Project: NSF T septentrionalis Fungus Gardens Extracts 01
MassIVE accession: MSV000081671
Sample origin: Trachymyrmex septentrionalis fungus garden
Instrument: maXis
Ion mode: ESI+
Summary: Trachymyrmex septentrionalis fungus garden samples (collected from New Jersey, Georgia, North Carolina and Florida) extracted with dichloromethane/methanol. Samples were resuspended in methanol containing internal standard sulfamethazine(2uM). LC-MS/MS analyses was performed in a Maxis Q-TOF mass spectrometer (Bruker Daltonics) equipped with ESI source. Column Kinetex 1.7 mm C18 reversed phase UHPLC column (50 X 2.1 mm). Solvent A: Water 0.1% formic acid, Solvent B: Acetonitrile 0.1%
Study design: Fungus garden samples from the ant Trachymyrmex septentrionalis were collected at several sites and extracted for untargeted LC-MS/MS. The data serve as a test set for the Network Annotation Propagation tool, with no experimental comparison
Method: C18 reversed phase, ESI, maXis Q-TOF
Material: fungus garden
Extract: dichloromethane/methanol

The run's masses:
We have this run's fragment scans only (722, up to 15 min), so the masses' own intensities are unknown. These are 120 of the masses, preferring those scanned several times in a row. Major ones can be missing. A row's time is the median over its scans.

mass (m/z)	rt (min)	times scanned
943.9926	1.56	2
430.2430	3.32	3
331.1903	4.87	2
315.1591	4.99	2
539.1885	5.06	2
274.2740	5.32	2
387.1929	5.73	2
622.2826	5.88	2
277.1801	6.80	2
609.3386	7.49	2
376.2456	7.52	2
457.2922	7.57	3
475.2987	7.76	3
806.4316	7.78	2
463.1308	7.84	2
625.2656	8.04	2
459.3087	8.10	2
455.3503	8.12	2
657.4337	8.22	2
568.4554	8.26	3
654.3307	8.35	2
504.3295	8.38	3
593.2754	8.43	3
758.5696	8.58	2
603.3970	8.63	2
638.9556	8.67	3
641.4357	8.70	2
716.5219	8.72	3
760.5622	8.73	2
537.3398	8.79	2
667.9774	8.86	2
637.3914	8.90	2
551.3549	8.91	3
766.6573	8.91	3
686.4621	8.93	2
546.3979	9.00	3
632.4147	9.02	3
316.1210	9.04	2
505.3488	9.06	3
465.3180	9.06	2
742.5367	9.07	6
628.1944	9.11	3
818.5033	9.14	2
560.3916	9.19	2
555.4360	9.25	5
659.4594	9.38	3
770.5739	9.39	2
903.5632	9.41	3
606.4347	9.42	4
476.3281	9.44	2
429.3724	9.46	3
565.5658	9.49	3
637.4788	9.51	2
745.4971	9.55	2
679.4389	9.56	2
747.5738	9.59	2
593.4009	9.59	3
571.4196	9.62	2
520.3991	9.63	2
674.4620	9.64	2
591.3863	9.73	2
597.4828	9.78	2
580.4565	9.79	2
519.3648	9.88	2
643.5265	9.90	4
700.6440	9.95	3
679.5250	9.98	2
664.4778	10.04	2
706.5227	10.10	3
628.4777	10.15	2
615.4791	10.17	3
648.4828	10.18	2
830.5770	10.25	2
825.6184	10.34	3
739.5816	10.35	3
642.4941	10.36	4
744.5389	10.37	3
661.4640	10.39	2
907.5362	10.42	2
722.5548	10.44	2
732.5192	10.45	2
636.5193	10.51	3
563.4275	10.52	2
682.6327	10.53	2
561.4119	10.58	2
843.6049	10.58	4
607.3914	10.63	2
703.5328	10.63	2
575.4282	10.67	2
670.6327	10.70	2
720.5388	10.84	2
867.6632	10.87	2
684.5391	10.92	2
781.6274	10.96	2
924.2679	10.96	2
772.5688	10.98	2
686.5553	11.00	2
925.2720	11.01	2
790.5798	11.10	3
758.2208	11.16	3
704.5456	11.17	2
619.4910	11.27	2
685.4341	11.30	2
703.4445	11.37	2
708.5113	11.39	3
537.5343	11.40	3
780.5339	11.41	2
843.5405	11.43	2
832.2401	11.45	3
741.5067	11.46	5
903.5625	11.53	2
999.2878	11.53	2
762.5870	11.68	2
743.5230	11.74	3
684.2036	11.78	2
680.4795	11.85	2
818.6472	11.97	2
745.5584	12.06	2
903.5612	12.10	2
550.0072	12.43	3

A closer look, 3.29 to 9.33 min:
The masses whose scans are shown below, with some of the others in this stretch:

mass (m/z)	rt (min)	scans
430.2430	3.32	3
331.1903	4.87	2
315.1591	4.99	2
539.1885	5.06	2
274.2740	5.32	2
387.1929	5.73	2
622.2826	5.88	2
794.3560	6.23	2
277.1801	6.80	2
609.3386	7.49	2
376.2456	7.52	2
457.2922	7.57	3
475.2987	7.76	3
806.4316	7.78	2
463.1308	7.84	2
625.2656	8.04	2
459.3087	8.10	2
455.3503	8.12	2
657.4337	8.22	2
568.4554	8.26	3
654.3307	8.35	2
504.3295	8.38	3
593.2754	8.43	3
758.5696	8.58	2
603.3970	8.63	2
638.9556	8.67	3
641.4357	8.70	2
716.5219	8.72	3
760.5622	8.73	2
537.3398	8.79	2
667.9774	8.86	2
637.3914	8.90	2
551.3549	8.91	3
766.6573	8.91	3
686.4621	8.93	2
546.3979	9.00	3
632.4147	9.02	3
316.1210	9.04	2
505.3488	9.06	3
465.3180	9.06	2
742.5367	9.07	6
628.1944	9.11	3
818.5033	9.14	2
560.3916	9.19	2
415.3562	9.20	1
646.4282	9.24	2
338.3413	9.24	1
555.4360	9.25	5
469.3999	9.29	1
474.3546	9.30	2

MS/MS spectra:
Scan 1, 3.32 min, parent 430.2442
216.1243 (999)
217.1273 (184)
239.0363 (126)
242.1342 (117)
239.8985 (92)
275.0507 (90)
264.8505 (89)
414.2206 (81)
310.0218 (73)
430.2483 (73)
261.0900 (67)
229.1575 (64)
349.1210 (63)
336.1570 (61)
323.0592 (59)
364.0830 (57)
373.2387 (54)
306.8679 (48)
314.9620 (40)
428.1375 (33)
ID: Ion formula probably C21H36NO8+. A better scan would help confirm this.

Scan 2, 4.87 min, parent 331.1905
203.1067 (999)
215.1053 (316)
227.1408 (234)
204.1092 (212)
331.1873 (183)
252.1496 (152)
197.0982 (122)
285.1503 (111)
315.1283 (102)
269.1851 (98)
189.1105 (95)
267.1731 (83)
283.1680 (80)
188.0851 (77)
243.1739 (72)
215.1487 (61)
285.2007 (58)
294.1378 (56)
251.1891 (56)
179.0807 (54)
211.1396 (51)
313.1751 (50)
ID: Ion C20H27O4+, likely [M+H]+ of C20H26O4; structure open.
Fragment ions: m/z 203.1067 C13H15O2+; m/z 243.1739 C17H23O+ (C3H4O3 lost); m/z 252.1496 C18H20O+•; m/z 267.1731 C19H23O+ (CH2O2 + H2O lost); m/z 283.1680 C19H23O2+ (CH4O2 lost); m/z 331.1873 precursor

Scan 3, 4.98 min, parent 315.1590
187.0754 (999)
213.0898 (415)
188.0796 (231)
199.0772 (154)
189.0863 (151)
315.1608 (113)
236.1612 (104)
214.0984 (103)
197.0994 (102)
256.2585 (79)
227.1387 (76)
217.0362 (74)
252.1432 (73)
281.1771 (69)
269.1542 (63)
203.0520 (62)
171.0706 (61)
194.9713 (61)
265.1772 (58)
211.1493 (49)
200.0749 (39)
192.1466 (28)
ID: Ion C19H23O4+, likely [M+H]+ of C19H22O4; structure open. A better scan would help confirm this.
Fragment ions: m/z 187.0754 C12H11O2+; m/z 213.0898 C14H13O2+; m/z 214.0984 C14H14O2+•; m/z 269.1542 C18H21O2+ (CH2O2 lost); m/z 315.1608 precursor

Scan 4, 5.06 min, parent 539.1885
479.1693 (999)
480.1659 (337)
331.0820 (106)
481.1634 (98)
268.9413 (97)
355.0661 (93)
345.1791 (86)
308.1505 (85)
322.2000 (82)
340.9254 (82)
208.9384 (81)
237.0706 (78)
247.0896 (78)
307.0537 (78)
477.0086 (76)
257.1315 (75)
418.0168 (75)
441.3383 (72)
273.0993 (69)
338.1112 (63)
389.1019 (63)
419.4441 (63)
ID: Ion formula probably C27H32NaO10+.
Fragment ions: m/z 257.1315 C20H17+; m/z 331.0820 C17H15O7+; m/z 355.0661 C15H15O10+

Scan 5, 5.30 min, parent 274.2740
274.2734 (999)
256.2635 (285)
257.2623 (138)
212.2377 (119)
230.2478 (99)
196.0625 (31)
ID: Likely Lauryldiethanolamine, CCCCCCCCCCCCN(CCO)CCO or a close isomer (C16H35NO2, [M+H]+).
Fragment ions: m/z 212.2377 C14H30N+ (C2H6O2 lost); m/z 230.2478 C14H32NO+ (C2H4O lost); m/z 256.2635 C16H34NO+ (H2O lost); m/z 274.2734 precursor

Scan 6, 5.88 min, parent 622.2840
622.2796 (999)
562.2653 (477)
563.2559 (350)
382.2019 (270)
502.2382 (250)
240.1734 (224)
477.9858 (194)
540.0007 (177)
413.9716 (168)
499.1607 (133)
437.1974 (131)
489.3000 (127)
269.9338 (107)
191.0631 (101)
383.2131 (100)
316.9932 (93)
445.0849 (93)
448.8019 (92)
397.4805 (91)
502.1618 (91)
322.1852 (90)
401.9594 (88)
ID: Ion formula probably C29H45NNaO12+. A better scan would help confirm this.

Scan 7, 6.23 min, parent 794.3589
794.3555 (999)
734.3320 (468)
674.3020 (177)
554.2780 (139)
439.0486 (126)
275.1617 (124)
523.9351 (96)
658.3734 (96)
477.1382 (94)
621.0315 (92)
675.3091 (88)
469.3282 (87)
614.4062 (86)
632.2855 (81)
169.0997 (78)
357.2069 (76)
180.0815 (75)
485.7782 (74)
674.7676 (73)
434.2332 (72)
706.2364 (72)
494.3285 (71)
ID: Ion formula probably C39H56NO16+.

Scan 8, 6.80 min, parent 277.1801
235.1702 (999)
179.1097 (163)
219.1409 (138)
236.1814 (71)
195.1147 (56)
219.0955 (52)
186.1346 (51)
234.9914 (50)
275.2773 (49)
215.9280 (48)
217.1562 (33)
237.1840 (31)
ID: The ion is C17H25O3+. A better scan would help confirm this.

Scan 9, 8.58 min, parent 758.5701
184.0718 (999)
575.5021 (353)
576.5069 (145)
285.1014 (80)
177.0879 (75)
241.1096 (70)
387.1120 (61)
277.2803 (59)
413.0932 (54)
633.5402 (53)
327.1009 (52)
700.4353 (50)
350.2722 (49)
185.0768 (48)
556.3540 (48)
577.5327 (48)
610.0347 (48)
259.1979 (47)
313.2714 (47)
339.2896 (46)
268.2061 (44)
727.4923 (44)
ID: phosphatidylcholine; PC 34:2; C42H80NO8P; [M+H]+.
Fragment ions: m/z 268.2061 C19H26N+; m/z 339.2896 C21H39O3+; m/z 575.5021 C37H67O4+

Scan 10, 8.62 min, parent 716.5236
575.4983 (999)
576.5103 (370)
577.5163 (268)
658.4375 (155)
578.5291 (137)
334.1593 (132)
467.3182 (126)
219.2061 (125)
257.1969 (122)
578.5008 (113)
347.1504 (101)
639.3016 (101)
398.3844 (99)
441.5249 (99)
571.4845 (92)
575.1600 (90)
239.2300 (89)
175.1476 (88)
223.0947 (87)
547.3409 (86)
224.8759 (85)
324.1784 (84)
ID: phosphatidylethanolamine; PE 34:2; C39H74NO8P; [M+H]+. Sum composition; the individual chains are not resolved.
Fragment ions: m/z 175.1476 C13H19+; m/z 547.3409 C28H52O8P+; m/z 571.4845 C34H68O4P+; m/z 576.5103 C33H71NO4P+; m/z 577.5163 C37H69O4+

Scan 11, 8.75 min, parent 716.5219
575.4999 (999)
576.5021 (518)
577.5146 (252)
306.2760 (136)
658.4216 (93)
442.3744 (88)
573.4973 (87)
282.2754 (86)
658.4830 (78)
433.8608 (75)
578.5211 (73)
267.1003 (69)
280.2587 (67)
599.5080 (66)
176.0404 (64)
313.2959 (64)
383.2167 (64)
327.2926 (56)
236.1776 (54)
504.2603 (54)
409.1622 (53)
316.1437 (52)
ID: Lipid: PE 34:2 (C39H74NO8P, [M+H]+). Only the total of carbons and double bonds is known.
Fragment ions: m/z 658.4830 C36H69NO7P+ (C3H6O lost)

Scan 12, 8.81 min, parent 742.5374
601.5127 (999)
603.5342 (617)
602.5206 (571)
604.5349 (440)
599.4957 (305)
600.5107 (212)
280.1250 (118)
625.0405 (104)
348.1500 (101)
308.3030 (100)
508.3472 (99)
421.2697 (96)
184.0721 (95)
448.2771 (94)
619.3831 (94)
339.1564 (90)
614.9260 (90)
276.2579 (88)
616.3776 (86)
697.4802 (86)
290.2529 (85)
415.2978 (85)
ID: The ion is C41H77NO8P+. Likely class: Glycerophospholipids.
Fragment ions: m/z 339.1564 C14H28O7P+; m/z 415.2978 C23H44O4P+; m/z 421.2697 C21H42O6P+; m/z 600.5107 C35H71NO4P+; m/z 603.5342 C39H71O4+; m/z 697.4802 C39H70O8P+ (C2H7N lost)

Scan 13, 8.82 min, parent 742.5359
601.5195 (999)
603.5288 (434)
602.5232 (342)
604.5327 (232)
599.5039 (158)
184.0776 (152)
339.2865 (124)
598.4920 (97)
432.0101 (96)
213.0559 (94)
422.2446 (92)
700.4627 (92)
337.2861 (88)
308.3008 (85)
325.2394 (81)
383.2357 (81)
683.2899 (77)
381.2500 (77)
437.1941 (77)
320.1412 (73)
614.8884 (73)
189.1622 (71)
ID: The ion is C41H77NO8P+.
Fragment ions: m/z 320.1412 C17H23NO3P+; m/z 337.2861 C18H42O3P+; m/z 599.5039 C39H67O4+; m/z 601.5195 C39H69O4+

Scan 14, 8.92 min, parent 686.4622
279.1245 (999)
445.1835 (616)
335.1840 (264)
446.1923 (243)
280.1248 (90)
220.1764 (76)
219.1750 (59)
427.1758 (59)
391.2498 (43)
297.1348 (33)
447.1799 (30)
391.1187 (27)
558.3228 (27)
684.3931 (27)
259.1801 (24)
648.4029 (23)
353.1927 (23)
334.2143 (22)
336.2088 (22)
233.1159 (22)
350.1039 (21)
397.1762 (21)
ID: The ion is C40H64NO8+. Likely class: Benzene and substituted derivatives.
Fragment ions: m/z 219.1750 C15H23O+; m/z 279.1245 C18H17NO2+•; m/z 335.1840 C19H27O5+; m/z 445.1835 C24H29O8+; m/z 446.1923 C24H30O8+•

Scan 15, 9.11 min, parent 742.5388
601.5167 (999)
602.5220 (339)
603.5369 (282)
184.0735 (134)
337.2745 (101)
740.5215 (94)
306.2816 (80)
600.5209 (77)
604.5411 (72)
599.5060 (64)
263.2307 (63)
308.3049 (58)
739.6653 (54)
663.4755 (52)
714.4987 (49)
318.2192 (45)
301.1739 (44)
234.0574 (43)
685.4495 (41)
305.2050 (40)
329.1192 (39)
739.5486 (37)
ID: The ion is C41H77NO8P+. Likely class: Glycerophospholipids.
Fragment ions: m/z 184.0735 C5H15NO4P+; m/z 318.2192 C16H33NO3P+; m/z 337.2745 C21H37O3+; m/z 601.5167 C39H69O4+; m/z 603.5369 C39H71O4+; m/z 663.4755 C39H68O6P+

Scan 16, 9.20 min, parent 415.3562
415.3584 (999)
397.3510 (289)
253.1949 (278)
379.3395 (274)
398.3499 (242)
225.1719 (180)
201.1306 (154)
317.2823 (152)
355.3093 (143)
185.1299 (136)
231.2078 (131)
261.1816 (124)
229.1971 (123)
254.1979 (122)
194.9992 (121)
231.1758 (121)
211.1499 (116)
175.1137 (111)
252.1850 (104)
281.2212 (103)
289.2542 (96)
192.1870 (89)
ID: Ion formula probably C28H47O2+.

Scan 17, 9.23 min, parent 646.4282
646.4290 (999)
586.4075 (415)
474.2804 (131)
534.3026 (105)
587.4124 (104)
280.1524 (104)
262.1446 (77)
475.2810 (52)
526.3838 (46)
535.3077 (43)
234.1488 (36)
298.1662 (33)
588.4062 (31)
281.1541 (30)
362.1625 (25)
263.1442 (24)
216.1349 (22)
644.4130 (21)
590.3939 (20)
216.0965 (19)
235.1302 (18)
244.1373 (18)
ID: Ion formula probably C35H61NNaO8+.
Fragment ions: m/z 216.1349 C12H19NNaO+; m/z 234.1488 C14H20NO2+; m/z 235.1302 C12H20NaO3+; m/z 262.1446 C15H20NO3+; m/z 280.1524 C13H23NNaO4+; m/z 474.2804 C25H41NNaO6+; m/z 534.3026 C27H45NNaO8+; m/z 586.4075 C33H57NNaO6+ (C2H4O2 lost); m/z 646.4290 precursor

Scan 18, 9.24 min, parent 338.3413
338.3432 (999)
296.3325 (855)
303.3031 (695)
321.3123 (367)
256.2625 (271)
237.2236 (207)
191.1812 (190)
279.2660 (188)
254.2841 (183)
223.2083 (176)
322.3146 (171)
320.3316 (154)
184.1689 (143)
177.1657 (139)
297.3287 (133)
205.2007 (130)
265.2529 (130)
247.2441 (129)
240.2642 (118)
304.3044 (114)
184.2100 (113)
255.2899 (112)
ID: The ion is C22H44NO+. A better scan would help confirm this.

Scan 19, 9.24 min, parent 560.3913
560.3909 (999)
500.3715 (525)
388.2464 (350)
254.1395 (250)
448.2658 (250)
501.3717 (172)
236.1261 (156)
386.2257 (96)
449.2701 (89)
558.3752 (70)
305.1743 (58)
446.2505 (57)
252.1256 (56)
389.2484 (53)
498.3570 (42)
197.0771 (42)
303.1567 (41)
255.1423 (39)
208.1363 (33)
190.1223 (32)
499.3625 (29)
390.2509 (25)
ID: Ion C31H55NNaO6+, likely [M+Na]+ of C31H55NO6; structure open.
Fragment ions: m/z 190.1223 C12H16NO+; m/z 236.1261 C11H19NNaO3+; m/z 254.1395 C13H20NO4+; m/z 303.1567 C16H24NaO4+; m/z 305.1743 C18H25O4+; m/z 388.2464 C21H35NNaO4+; m/z 446.2505 C23H37NNaO6+; m/z 448.2658 C23H39NNaO6+; m/z 500.3715 C29H51NNaO4+ (C2H4O2 lost); m/z 560.3909 precursor

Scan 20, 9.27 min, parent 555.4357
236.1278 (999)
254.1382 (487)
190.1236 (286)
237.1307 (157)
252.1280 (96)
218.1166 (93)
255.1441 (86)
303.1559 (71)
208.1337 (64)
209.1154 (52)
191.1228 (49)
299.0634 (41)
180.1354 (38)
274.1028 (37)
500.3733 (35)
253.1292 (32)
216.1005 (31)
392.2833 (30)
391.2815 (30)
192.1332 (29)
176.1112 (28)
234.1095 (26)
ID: Comes out with scan 19, and the two masses fit one molecule, C31H55NO6, as [M+Na]+ there and [M+NH4]+ here. That would make the ion C31H59N2O6+.
Fragment ions: m/z 208.1337 C12H18NO2+; m/z 218.1166 C13H16NO2+; m/z 236.1278 C13H18NO3+; m/z 254.1382 C13H20NO4+; m/z 303.1559 C13H23N2O6+

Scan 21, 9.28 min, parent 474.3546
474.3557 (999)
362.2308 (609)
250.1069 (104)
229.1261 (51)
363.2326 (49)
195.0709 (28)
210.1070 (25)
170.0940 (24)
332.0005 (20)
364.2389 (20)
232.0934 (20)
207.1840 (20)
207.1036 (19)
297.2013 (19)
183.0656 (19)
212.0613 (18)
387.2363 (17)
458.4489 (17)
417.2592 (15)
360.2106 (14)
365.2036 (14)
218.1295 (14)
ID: Ion formula probably C29H48NO4+. A better scan would help confirm this.
Fragment ions: m/z 250.1069 C13H16NO4+; m/z 362.2308 C21H32NO4+; m/z 474.3557 precursor

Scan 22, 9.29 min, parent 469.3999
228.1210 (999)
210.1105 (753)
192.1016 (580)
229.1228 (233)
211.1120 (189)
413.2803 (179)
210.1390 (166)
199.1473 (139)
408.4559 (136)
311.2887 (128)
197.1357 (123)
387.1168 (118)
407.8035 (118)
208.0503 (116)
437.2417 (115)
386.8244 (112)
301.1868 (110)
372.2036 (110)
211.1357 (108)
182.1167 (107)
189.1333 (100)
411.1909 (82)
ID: Ion formula probably C27H53N2O4+. This ion alone may not settle the call.

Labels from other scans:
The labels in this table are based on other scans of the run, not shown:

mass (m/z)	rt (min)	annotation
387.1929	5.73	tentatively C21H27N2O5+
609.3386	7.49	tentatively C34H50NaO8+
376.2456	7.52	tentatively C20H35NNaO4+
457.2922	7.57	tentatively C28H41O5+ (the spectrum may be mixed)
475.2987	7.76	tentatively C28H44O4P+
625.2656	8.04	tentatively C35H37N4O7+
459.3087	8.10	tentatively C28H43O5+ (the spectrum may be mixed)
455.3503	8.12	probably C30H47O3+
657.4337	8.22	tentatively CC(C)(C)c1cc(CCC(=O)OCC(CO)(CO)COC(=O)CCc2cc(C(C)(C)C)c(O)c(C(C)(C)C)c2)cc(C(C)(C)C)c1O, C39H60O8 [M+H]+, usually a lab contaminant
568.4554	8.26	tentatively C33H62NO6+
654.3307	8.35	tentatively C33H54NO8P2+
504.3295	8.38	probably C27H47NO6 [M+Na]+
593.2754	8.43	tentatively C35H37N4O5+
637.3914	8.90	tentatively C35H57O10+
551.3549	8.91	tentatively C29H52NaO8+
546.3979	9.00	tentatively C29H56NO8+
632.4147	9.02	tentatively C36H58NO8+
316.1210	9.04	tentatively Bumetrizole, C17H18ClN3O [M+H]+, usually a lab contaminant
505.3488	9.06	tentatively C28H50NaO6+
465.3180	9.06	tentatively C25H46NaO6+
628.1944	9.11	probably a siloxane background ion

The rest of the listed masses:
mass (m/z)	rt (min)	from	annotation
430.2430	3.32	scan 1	tentatively C21H36NO8+
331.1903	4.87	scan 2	probably C20H26O4 [M+H]+
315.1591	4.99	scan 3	probably C19H22O4 [M+H]+
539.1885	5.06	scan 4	tentatively C27H32NaO10+
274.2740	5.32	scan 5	likely Lauryldiethanolamine or an isomer, C16H35NO2 [M+H]+, usually a lab contaminant
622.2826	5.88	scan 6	tentatively C29H45NNaO12+
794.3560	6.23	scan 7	tentatively C39H56NO16+
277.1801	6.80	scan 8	probably C17H25O3+
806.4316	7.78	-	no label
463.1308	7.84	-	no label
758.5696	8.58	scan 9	PC 34:2, C42H80NO8P [M+H]+
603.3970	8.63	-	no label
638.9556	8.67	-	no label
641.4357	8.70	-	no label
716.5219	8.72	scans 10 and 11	PE 34:2, C39H74NO8P [M+H]+
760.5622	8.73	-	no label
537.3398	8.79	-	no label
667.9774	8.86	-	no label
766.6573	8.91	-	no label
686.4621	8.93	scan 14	C40H64NO8+
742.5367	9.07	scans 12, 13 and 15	C41H77NO8P+
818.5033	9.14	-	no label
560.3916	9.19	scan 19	probably C31H55NO6 [M+Na]+
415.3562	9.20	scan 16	tentatively C28H47O2+
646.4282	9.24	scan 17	tentatively C35H61NNaO8+
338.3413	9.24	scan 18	probably C22H44NO+
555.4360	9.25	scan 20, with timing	probably [M+NH4]+ of the molecule that gives 560.3916 (C31H55NO6)
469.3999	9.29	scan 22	tentatively C27H53N2O4+
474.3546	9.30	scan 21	tentatively C29H48NO4+

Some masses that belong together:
- At 9.19 min, 2 masses probably come from one molecule, C31H55NO6: 560.3916 [M+Na]+ and 555.4360 [M+NH4]+.